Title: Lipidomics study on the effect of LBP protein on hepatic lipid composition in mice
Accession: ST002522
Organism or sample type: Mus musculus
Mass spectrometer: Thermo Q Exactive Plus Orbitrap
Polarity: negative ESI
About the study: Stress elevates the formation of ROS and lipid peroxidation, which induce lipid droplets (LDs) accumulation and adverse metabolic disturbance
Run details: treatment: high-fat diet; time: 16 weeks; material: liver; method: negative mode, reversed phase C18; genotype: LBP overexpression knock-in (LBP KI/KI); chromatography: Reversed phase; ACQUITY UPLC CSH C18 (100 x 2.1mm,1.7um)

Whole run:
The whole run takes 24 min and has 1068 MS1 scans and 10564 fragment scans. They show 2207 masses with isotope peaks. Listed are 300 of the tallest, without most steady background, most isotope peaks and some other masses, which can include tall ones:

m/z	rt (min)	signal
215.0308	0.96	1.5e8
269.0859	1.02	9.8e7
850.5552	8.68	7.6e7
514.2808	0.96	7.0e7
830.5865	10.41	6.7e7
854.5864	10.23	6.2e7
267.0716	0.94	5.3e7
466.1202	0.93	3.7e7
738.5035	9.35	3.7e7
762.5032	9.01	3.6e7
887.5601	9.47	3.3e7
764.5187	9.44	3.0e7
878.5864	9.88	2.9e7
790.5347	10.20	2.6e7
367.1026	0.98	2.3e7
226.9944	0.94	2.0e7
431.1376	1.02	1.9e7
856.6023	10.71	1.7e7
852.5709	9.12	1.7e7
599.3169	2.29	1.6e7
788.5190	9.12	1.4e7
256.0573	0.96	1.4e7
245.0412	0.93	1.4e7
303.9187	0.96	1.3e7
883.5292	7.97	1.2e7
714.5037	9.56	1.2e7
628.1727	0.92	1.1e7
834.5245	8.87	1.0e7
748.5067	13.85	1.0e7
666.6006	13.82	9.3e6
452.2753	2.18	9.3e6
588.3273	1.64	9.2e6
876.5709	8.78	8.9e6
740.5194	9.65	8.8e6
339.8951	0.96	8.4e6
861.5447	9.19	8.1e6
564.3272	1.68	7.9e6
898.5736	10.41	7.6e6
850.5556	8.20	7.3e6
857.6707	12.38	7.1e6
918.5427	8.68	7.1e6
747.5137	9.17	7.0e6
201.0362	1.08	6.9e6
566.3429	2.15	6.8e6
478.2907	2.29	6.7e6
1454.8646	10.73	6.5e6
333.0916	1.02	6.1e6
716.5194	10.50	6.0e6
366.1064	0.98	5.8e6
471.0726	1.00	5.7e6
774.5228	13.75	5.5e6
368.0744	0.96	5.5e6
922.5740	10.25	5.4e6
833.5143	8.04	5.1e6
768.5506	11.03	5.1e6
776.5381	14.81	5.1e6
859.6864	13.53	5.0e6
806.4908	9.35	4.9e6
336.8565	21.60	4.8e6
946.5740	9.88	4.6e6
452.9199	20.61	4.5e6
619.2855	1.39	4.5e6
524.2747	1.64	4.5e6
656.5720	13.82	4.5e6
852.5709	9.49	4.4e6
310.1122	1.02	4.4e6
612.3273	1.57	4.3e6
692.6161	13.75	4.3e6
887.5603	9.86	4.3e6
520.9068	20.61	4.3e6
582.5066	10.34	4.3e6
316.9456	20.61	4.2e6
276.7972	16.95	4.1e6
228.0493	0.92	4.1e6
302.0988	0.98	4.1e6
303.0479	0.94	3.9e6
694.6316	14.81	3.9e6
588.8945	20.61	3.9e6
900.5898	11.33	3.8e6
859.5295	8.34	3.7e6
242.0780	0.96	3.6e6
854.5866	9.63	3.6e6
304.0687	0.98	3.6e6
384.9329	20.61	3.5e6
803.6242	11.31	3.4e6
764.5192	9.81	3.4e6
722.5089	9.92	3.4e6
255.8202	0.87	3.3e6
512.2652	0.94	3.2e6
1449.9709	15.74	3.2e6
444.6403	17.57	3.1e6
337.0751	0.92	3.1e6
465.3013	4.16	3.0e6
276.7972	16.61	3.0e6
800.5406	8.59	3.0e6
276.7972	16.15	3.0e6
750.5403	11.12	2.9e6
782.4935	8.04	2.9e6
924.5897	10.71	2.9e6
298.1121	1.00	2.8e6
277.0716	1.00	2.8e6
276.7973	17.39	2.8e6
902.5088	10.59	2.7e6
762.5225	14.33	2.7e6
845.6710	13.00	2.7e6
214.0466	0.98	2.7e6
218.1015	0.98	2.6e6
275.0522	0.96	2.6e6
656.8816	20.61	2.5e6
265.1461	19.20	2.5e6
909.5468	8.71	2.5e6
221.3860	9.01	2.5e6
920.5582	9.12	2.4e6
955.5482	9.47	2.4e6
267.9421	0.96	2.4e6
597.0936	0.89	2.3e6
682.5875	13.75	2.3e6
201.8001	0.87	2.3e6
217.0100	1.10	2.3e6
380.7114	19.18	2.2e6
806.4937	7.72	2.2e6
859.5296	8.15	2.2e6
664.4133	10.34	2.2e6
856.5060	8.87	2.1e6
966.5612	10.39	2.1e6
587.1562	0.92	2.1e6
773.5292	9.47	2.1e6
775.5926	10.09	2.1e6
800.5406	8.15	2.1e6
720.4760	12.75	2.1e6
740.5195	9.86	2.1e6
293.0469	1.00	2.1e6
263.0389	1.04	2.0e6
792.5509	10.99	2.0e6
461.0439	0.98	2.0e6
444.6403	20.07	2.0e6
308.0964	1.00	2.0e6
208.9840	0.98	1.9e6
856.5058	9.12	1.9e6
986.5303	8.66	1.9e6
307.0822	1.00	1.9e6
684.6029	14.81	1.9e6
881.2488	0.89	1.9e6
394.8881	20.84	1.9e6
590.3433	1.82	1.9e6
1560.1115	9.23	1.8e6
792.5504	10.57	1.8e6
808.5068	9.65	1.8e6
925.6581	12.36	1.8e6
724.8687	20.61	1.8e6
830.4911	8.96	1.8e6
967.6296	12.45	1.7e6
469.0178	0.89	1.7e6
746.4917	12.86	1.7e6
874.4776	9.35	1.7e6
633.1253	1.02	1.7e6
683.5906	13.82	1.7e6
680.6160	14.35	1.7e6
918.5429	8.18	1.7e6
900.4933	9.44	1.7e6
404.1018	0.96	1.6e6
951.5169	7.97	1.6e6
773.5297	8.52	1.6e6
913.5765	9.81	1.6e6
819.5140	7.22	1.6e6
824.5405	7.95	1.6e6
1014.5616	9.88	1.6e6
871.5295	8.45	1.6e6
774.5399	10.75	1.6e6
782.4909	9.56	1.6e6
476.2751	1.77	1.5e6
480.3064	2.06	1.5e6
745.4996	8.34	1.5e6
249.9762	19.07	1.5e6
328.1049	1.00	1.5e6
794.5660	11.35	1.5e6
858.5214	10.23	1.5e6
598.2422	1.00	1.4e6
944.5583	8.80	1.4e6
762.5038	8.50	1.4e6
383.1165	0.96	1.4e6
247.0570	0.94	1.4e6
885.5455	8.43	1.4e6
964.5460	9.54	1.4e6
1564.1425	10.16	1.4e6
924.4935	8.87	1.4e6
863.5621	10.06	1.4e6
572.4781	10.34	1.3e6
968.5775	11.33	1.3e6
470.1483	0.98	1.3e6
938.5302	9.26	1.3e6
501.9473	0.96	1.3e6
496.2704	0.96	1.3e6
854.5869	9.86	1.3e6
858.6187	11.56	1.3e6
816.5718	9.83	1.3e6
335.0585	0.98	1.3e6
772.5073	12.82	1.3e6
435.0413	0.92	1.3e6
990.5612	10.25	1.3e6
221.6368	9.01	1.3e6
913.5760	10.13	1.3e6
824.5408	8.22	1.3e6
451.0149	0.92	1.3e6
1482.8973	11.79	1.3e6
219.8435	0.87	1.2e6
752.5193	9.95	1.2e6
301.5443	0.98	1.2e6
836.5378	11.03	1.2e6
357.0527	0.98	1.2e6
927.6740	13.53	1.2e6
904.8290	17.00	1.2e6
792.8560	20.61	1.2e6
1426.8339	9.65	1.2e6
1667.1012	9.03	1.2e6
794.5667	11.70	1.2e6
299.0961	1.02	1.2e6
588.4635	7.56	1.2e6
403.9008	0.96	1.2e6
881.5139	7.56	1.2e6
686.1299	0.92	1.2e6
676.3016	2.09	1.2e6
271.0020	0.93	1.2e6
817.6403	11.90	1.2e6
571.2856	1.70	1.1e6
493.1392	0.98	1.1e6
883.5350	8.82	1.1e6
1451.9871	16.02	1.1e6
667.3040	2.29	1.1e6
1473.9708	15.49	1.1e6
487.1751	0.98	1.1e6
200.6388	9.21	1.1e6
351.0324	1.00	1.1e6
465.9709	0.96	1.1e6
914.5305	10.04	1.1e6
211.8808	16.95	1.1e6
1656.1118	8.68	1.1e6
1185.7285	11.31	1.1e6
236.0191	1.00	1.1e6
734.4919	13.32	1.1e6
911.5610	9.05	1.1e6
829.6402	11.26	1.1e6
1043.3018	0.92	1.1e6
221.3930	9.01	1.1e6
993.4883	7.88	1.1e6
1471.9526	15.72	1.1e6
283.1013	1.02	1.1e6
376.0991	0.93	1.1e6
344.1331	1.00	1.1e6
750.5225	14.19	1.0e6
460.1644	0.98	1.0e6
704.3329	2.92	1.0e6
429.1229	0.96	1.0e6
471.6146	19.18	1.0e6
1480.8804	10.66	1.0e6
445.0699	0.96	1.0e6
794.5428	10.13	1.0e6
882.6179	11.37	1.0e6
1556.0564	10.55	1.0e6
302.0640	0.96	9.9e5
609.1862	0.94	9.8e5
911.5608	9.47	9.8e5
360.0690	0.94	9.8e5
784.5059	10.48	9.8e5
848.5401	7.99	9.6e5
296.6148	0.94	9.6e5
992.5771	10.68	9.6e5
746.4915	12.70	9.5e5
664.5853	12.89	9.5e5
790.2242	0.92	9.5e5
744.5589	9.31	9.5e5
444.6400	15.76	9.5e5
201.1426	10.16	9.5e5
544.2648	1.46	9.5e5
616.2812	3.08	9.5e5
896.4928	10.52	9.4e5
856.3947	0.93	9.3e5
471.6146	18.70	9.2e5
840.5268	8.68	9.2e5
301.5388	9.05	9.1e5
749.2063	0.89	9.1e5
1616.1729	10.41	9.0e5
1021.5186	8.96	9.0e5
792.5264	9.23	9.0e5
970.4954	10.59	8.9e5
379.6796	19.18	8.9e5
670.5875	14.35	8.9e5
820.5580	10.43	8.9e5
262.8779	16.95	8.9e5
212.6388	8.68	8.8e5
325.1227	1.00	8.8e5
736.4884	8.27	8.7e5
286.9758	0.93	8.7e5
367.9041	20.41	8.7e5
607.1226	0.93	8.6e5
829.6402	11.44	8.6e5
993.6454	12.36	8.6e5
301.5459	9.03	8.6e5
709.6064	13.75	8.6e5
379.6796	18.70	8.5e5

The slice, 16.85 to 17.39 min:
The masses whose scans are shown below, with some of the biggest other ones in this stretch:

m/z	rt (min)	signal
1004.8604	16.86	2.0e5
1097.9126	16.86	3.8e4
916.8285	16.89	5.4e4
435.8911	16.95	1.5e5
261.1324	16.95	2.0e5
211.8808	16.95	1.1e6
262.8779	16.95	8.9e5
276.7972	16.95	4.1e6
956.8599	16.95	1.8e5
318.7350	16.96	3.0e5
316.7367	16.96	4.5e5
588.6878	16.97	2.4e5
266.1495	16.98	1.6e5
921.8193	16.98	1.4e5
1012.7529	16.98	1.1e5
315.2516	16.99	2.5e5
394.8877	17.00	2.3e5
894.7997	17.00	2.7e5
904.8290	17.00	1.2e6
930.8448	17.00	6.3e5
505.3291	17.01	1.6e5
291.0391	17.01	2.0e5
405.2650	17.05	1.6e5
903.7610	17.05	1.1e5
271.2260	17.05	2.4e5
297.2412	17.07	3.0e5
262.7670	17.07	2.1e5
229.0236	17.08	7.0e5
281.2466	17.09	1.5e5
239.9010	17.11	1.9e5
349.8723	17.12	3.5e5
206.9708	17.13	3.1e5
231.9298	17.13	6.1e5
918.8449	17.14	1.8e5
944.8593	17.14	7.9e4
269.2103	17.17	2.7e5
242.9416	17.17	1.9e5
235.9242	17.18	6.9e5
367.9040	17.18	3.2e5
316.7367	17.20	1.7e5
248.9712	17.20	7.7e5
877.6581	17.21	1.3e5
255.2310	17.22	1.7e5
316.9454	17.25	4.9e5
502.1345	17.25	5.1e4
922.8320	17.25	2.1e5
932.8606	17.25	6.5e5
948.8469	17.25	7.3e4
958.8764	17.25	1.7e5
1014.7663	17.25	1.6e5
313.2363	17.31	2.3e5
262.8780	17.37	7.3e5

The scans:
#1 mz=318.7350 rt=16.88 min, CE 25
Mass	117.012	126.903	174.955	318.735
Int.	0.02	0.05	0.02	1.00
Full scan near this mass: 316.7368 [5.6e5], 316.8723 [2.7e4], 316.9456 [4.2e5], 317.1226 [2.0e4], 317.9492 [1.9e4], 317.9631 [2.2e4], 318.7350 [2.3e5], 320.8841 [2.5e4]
Likely inorganic or metal-containing ion. A better scan would help confirm this. Estimated probability 0.78.

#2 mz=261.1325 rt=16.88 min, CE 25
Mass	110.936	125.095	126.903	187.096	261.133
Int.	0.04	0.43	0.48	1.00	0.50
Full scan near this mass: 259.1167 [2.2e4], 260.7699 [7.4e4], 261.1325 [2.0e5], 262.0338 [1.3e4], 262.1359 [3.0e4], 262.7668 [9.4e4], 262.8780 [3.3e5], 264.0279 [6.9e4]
Ion formula probably C12H21O6-. A better scan would help confirm this. Estimated probability 0.83.
Peak formulas, by exact mass:
  261.133 C12H21O6- (precursor)
  187.096 C9H15O4- (C3H6O2 lost)
  125.095 C8H13O- (C4H8O5 lost)

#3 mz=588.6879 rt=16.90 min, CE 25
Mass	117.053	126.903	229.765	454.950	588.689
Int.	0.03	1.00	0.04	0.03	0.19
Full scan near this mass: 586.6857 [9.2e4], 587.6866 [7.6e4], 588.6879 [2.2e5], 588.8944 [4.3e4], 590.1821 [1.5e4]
Likely inorganic or metal-containing ion. Estimated probability 0.65.

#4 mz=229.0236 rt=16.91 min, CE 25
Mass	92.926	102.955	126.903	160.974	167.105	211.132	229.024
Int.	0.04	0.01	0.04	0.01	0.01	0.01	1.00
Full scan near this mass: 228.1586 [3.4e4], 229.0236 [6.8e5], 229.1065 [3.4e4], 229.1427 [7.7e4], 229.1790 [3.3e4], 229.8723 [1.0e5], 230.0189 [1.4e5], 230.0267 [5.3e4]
Likely inorganic or metal-containing ion. Estimated probability 0.80.

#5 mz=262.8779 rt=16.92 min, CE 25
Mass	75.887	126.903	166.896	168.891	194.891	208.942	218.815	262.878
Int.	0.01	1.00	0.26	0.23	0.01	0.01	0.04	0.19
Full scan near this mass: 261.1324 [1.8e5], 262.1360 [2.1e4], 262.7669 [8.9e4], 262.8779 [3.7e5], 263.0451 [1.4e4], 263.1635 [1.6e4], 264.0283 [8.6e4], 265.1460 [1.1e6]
Likely inorganic or metal-containing ion. Estimated probability 0.80.

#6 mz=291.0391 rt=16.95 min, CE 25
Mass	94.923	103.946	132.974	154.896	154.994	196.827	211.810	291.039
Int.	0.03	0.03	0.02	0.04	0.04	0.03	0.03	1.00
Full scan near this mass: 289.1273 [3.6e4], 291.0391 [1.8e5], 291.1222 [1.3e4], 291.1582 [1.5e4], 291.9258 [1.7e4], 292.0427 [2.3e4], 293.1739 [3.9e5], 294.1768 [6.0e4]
Likely inorganic or metal-containing ion. Estimated probability 0.65.

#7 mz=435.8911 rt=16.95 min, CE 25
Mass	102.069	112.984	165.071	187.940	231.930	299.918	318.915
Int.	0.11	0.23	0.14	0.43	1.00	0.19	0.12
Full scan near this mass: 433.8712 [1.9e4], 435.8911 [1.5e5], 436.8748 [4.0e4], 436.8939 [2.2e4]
Likely inorganic or metal-containing ion. Estimated probability 0.80.

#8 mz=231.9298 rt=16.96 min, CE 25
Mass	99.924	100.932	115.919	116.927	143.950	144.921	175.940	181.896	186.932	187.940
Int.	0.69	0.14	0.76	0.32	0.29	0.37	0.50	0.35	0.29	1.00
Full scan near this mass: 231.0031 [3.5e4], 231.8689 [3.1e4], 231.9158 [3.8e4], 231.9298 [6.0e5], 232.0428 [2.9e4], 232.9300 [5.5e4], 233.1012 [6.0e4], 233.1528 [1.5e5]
Likely inorganic or metal-containing ion. Estimated probability 0.80.

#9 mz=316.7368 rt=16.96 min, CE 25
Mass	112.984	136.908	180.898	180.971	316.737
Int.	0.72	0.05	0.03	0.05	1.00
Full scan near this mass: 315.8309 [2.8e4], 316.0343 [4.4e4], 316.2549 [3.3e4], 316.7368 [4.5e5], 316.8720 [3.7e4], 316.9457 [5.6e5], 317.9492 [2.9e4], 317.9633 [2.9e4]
Likely inorganic or metal-containing ion. Estimated probability 0.80. The spectrum may be mixed.

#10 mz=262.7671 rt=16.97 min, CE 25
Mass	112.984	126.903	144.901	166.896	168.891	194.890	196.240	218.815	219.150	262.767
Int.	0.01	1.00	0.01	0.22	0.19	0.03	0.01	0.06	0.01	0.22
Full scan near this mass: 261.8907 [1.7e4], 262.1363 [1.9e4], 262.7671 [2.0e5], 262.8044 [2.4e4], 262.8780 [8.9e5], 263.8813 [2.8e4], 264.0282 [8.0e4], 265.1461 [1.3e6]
Likely inorganic or metal-containing ion. Estimated probability 0.80. The spectrum may be mixed.

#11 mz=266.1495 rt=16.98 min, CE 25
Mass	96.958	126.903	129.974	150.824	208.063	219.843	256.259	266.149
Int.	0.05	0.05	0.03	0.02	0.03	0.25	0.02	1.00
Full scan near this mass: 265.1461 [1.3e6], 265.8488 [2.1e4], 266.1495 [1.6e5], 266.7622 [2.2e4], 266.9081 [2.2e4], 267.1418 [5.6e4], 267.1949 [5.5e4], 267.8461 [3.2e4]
Likely inorganic or metal-containing ion. Estimated probability 0.80.

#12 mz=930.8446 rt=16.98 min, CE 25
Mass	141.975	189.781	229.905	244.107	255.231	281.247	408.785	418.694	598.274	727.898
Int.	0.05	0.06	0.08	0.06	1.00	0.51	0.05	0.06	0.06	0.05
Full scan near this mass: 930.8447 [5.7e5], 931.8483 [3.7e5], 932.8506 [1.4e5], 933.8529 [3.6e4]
Ion formula probably C59H112NO6-. Estimated probability 0.74.
Peak formulas, by exact mass:
  281.247 C18H33O2-
  255.231 C16H31O2-

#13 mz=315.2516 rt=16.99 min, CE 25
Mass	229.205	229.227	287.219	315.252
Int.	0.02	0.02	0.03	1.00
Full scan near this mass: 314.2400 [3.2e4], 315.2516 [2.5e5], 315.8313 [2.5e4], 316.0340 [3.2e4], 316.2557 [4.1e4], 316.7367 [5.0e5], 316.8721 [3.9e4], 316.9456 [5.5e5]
Ion formula probably C18H35O4-. A better scan would help confirm this.

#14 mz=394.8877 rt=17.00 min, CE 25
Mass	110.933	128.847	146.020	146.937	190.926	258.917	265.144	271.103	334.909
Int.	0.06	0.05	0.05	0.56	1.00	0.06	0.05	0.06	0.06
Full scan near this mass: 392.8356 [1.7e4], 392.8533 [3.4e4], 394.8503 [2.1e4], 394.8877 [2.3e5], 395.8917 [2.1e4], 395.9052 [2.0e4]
Likely inorganic or metal-containing ion. Estimated probability 0.80.

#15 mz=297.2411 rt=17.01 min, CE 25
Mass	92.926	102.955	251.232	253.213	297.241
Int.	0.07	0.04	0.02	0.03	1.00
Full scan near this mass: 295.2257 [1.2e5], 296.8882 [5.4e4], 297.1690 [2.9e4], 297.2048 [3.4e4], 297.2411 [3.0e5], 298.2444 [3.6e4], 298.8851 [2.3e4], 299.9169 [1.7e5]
The ion is C18H33O3-. A better scan would help confirm this.

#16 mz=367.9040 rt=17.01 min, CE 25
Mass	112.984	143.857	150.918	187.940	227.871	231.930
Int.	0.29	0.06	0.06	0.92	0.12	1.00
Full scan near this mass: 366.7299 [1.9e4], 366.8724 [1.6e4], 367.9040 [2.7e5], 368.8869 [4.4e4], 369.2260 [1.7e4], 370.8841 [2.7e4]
Likely inorganic or metal-containing ion. Estimated probability 0.80.

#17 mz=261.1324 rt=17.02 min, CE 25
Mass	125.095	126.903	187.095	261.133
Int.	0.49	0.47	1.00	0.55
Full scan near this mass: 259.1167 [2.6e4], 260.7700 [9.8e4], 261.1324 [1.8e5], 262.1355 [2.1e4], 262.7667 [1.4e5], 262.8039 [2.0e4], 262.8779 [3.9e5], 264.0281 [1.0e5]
Ion formula probably C12H21O6-. A better scan would help confirm this. Estimated probability 0.83.
Peak formulas, by exact mass:
  261.133 C12H21O6- (precursor)
  187.095 C9H15O4- (C3H6O2 lost)
  125.095 C8H13O- (C4H8O5 lost)

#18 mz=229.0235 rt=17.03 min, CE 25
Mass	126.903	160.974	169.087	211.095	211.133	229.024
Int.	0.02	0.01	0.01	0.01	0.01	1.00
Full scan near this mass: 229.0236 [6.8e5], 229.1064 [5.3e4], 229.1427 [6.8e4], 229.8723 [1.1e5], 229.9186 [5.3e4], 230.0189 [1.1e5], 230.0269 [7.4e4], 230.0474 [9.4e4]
Likely inorganic or metal-containing ion. A better scan would help confirm this. Estimated probability 0.78.

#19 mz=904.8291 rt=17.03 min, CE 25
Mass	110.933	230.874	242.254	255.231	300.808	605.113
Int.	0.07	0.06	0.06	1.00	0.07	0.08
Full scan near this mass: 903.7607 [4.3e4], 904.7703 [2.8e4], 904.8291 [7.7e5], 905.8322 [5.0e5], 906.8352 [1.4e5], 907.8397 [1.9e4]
Ion formula probably C57H110NO6-. Estimated probability 0.86.
Peak formulas, by exact mass:
  255.231 C16H31O2-

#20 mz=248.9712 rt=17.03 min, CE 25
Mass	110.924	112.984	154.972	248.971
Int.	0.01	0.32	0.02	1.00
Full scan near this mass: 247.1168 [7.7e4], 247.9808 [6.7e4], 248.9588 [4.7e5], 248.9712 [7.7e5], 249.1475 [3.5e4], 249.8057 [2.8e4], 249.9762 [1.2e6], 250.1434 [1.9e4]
Likely inorganic or metal-containing ion. A better scan would help confirm this. Estimated probability 0.78.

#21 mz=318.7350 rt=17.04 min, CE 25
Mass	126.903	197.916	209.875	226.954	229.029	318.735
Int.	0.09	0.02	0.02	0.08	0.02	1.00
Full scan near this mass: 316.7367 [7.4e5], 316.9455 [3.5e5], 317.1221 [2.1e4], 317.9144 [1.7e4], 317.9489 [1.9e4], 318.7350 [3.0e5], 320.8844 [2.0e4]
Likely inorganic or metal-containing ion. Estimated probability 0.65.

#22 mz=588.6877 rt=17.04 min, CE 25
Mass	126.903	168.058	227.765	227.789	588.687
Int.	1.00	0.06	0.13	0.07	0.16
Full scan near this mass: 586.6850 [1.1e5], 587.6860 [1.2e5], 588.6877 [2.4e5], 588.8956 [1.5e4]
Likely inorganic or metal-containing ion. Estimated probability 0.65.

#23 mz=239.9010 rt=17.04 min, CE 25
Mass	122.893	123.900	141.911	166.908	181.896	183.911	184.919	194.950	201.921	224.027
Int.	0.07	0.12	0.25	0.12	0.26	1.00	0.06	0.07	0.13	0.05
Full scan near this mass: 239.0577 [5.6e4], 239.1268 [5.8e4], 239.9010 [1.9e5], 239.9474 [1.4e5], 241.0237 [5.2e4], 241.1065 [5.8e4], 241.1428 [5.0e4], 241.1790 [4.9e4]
Likely inorganic or metal-containing ion. Estimated probability 0.80.

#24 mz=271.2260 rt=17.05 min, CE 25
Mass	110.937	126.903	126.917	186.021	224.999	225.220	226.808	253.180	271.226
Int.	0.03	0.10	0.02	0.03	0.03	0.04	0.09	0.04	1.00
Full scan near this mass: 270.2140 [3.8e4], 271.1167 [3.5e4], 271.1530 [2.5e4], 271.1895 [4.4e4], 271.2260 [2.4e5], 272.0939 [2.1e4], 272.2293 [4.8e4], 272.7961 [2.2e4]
Ion formula probably C16H31O3-. A better scan would help confirm this.

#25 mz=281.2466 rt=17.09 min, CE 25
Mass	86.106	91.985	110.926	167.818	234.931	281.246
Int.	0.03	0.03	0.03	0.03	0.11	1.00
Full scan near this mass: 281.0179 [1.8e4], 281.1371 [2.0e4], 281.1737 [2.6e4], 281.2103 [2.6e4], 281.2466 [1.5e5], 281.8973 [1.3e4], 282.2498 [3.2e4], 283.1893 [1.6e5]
Ion formula probably C18H33O2-.

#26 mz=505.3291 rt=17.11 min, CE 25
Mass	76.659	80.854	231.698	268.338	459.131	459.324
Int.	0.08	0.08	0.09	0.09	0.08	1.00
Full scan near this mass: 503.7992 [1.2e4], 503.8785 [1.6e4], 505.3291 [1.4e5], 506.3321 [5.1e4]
Ion formula probably C33H45O4-. A better scan would help confirm this. Estimated probability 0.78.
Peak formulas, by exact mass:
  459.324 C32H43O2- (CH2O2 lost)

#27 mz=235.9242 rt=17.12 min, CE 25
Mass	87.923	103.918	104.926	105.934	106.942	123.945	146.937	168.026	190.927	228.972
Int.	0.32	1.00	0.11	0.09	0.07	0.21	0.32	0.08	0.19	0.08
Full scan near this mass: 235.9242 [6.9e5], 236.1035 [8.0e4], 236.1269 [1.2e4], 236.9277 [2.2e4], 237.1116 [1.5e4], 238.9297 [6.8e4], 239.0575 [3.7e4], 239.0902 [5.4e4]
Likely inorganic or metal-containing ion. Estimated probability 0.80.

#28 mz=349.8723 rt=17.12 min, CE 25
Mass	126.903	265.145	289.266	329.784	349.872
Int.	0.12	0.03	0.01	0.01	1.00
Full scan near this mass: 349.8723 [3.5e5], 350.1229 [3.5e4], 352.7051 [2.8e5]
Likely inorganic or metal-containing ion. Estimated probability 0.65.

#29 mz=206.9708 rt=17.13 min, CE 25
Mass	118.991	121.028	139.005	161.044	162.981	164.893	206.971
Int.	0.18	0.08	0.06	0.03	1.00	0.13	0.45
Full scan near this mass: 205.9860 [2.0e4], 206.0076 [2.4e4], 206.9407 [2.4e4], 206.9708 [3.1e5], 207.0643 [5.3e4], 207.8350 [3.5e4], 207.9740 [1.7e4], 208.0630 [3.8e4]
Likely inorganic or metal-containing ion. A better scan would help confirm this. Estimated probability 0.78.

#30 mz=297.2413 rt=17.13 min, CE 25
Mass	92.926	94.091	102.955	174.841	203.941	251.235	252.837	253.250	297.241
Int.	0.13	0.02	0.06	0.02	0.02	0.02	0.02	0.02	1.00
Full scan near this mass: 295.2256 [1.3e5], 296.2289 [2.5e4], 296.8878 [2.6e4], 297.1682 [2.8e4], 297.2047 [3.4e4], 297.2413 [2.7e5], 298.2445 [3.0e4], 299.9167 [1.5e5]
Ion formula probably C18H33O3-. A better scan would help confirm this.

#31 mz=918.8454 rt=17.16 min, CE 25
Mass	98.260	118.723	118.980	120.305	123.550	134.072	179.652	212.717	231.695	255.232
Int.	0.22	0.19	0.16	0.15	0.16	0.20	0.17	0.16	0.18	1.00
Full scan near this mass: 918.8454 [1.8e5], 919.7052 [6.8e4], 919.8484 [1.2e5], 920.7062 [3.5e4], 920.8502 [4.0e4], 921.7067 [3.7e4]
Ion formula probably C58H112NO6-. Much of the strong signal is not assigned to this ion.

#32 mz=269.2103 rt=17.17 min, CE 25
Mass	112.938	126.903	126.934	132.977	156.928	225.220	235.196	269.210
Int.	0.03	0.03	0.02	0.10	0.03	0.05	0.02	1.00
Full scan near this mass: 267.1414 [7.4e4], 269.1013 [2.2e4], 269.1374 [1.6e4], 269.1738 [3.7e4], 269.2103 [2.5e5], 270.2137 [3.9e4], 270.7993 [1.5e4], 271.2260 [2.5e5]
Ion formula probably C16H29O3-. A better scan would help confirm this.

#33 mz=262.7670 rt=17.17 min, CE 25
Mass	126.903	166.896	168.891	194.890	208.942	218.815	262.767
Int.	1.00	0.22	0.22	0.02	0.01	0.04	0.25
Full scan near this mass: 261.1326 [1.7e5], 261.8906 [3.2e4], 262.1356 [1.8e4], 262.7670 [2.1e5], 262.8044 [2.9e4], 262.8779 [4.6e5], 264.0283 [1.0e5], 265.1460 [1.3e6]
Likely inorganic or metal-containing ion. Estimated probability 0.80. The spectrum may be mixed.

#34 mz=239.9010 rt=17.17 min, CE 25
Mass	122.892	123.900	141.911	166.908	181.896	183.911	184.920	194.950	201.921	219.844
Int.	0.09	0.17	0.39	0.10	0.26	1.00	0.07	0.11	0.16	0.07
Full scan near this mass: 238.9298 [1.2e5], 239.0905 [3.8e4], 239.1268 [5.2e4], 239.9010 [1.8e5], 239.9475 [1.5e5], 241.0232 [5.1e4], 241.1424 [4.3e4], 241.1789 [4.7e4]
Likely inorganic or metal-containing ion. Estimated probability 0.80.

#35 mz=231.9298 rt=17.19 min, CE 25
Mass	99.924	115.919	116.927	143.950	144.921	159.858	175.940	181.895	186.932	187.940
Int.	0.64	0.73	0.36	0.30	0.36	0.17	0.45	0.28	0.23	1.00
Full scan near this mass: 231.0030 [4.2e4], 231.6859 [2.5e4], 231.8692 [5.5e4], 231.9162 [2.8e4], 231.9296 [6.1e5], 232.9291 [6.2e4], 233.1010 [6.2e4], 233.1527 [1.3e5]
Likely inorganic or metal-containing ion. Estimated probability 0.80.

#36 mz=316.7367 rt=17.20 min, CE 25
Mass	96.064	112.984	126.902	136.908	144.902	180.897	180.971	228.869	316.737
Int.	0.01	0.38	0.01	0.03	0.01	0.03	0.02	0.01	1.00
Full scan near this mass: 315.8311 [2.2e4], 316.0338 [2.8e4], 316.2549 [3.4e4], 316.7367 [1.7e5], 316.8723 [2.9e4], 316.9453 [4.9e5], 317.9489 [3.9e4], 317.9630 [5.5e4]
Likely inorganic or metal-containing ion. Estimated probability 0.80. The spectrum may be mixed.

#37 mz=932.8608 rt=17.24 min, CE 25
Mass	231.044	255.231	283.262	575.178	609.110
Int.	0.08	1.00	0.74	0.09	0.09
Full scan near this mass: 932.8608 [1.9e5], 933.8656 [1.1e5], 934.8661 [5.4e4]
Ion formula probably C59H114NO6-. Estimated probability 0.72.
Peak formulas, by exact mass:
  283.262 C18H35O2-
  255.231 C16H31O2-

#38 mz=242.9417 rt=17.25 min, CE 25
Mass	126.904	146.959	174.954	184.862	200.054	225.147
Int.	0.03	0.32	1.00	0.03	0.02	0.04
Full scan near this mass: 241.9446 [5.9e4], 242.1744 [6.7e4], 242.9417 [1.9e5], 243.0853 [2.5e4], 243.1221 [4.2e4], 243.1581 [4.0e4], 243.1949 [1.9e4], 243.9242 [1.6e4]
Likely inorganic or metal-containing ion. A better scan would help confirm this. Estimated probability 0.78.

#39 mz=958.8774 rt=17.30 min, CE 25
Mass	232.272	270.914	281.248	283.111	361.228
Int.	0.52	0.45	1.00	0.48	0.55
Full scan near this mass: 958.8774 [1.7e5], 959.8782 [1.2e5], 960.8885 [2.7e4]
Ion formula probably C61H116NO6-. A better scan would help confirm this.

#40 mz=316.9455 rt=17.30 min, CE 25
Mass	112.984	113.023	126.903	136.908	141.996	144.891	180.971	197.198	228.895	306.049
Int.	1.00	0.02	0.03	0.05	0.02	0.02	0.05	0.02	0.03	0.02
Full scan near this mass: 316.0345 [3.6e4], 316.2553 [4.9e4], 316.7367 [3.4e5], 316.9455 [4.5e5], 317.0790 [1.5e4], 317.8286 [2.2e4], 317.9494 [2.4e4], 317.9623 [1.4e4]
Likely inorganic or metal-containing ion. Estimated probability 0.80.

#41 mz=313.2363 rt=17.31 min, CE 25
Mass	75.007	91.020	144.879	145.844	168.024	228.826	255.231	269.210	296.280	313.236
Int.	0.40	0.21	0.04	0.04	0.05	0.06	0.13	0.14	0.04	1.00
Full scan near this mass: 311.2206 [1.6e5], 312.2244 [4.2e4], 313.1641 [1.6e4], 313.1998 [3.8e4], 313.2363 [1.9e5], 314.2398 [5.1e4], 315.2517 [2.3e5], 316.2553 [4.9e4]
Ion formula probably C18H33O4-. A better scan would help confirm this.

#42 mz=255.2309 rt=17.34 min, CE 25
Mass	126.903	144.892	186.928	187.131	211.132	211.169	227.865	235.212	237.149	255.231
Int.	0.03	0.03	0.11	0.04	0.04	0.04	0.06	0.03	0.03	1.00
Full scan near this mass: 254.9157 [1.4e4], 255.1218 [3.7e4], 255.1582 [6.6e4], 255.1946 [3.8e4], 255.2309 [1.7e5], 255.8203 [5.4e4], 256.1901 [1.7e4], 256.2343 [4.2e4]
Ion formula probably C16H31O2-. A better scan would help confirm this.

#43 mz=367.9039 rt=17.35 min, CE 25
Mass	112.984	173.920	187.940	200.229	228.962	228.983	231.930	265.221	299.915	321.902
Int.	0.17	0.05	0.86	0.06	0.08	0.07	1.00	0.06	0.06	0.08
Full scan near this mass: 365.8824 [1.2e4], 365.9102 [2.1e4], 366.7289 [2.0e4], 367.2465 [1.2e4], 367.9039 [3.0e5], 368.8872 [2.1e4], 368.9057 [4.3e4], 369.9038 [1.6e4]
Likely inorganic or metal-containing ion. Estimated probability 0.80.

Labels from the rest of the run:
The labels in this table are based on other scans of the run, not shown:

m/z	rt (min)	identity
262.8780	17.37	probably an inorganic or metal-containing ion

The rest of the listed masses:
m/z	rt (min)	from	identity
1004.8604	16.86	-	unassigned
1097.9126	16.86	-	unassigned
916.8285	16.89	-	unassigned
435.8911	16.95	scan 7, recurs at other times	probably an inorganic or metal-containing ion (perhaps background, or a peak's tail)
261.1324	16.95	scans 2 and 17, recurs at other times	tentatively C12H21O6- (perhaps background, or a peak's tail)
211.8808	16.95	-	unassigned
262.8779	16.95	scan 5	probably an inorganic or metal-containing ion
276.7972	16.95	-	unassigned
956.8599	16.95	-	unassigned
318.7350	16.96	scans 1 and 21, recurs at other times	probably an inorganic or metal-containing ion (perhaps background, or a peak's tail)
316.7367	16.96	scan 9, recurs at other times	probably an inorganic or metal-containing ion (perhaps background, or a peak's tail)
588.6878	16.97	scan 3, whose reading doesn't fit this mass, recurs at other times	unassigned (perhaps background, or a peak's tail)
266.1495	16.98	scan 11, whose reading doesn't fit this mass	unassigned
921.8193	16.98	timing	probably [M+NO3]- of the molecule that gives 904.8290 (tentatively C56H109NO4)
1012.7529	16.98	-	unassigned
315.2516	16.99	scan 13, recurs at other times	tentatively C18H35O4- (perhaps background, or a peak's tail)
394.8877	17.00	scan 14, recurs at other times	probably an inorganic or metal-containing ion (perhaps background, or a peak's tail)
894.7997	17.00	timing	probably [M+Cl]- of the molecule that gives 904.8290 (tentatively C56H109NO4)
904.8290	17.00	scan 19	tentatively C57H110NO6-, which with 894.7997 and 921.8193 fits [M+HCOO]- of C56H109NO4
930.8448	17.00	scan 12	tentatively C59H112NO6-
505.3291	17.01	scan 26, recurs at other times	tentatively C33H45O4- (perhaps background, or a peak's tail)
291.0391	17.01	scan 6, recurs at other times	probably an inorganic or metal-containing ion (perhaps background, or a peak's tail)
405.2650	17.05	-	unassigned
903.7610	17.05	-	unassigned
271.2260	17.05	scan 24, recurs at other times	tentatively C16H31O3- (perhaps background, or a peak's tail)
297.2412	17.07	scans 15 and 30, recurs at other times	probably C18H33O3- (perhaps background, or a peak's tail)
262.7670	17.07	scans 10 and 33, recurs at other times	probably an inorganic or metal-containing ion (perhaps background, or a peak's tail)
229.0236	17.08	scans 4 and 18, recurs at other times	probably an inorganic or metal-containing ion (perhaps background, or a peak's tail)
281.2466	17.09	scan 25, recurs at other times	tentatively C18H33O2- (perhaps background, or a peak's tail)
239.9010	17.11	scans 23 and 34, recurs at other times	probably an inorganic or metal-containing ion (perhaps background, or a peak's tail)
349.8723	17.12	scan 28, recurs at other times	probably an inorganic or metal-containing ion (perhaps background, or a peak's tail)
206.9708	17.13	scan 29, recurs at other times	probably an inorganic or metal-containing ion (perhaps background, or a peak's tail)
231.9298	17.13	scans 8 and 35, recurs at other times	probably an inorganic or metal-containing ion (perhaps background, or a peak's tail)
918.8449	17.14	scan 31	tentatively C58H112NO6- (the spectrum may be mixed)
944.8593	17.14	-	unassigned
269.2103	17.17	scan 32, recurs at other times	tentatively C16H29O3- (perhaps background, or a peak's tail)
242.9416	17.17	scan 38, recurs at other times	probably an inorganic or metal-containing ion (perhaps background, or a peak's tail)
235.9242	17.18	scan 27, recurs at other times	probably an inorganic or metal-containing ion (perhaps background, or a peak's tail)
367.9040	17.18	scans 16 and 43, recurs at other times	probably an inorganic or metal-containing ion (perhaps background, or a peak's tail)
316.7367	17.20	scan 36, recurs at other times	probably an inorganic or metal-containing ion (perhaps background, or a peak's tail)
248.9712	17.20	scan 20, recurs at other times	probably an inorganic or metal-containing ion (perhaps background, or a peak's tail)
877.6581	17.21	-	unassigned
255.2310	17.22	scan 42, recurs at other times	tentatively C16H31O2- (perhaps background, or a peak's tail)
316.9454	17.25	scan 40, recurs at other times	probably an inorganic or metal-containing ion (perhaps background, or a peak's tail)
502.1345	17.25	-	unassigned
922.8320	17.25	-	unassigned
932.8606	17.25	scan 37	tentatively C59H114NO6-
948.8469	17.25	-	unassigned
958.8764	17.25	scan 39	tentatively C61H116NO6-
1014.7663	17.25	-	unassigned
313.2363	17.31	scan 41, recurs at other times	tentatively C18H33O4- (perhaps background, or a peak's tail)

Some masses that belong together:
- At 17.00 min, 3 masses probably come from one molecule, C56H109NO4: 904.8290 [M+HCOO]-, 894.7997 [M+Cl]- and 921.8193 [M+NO3]-.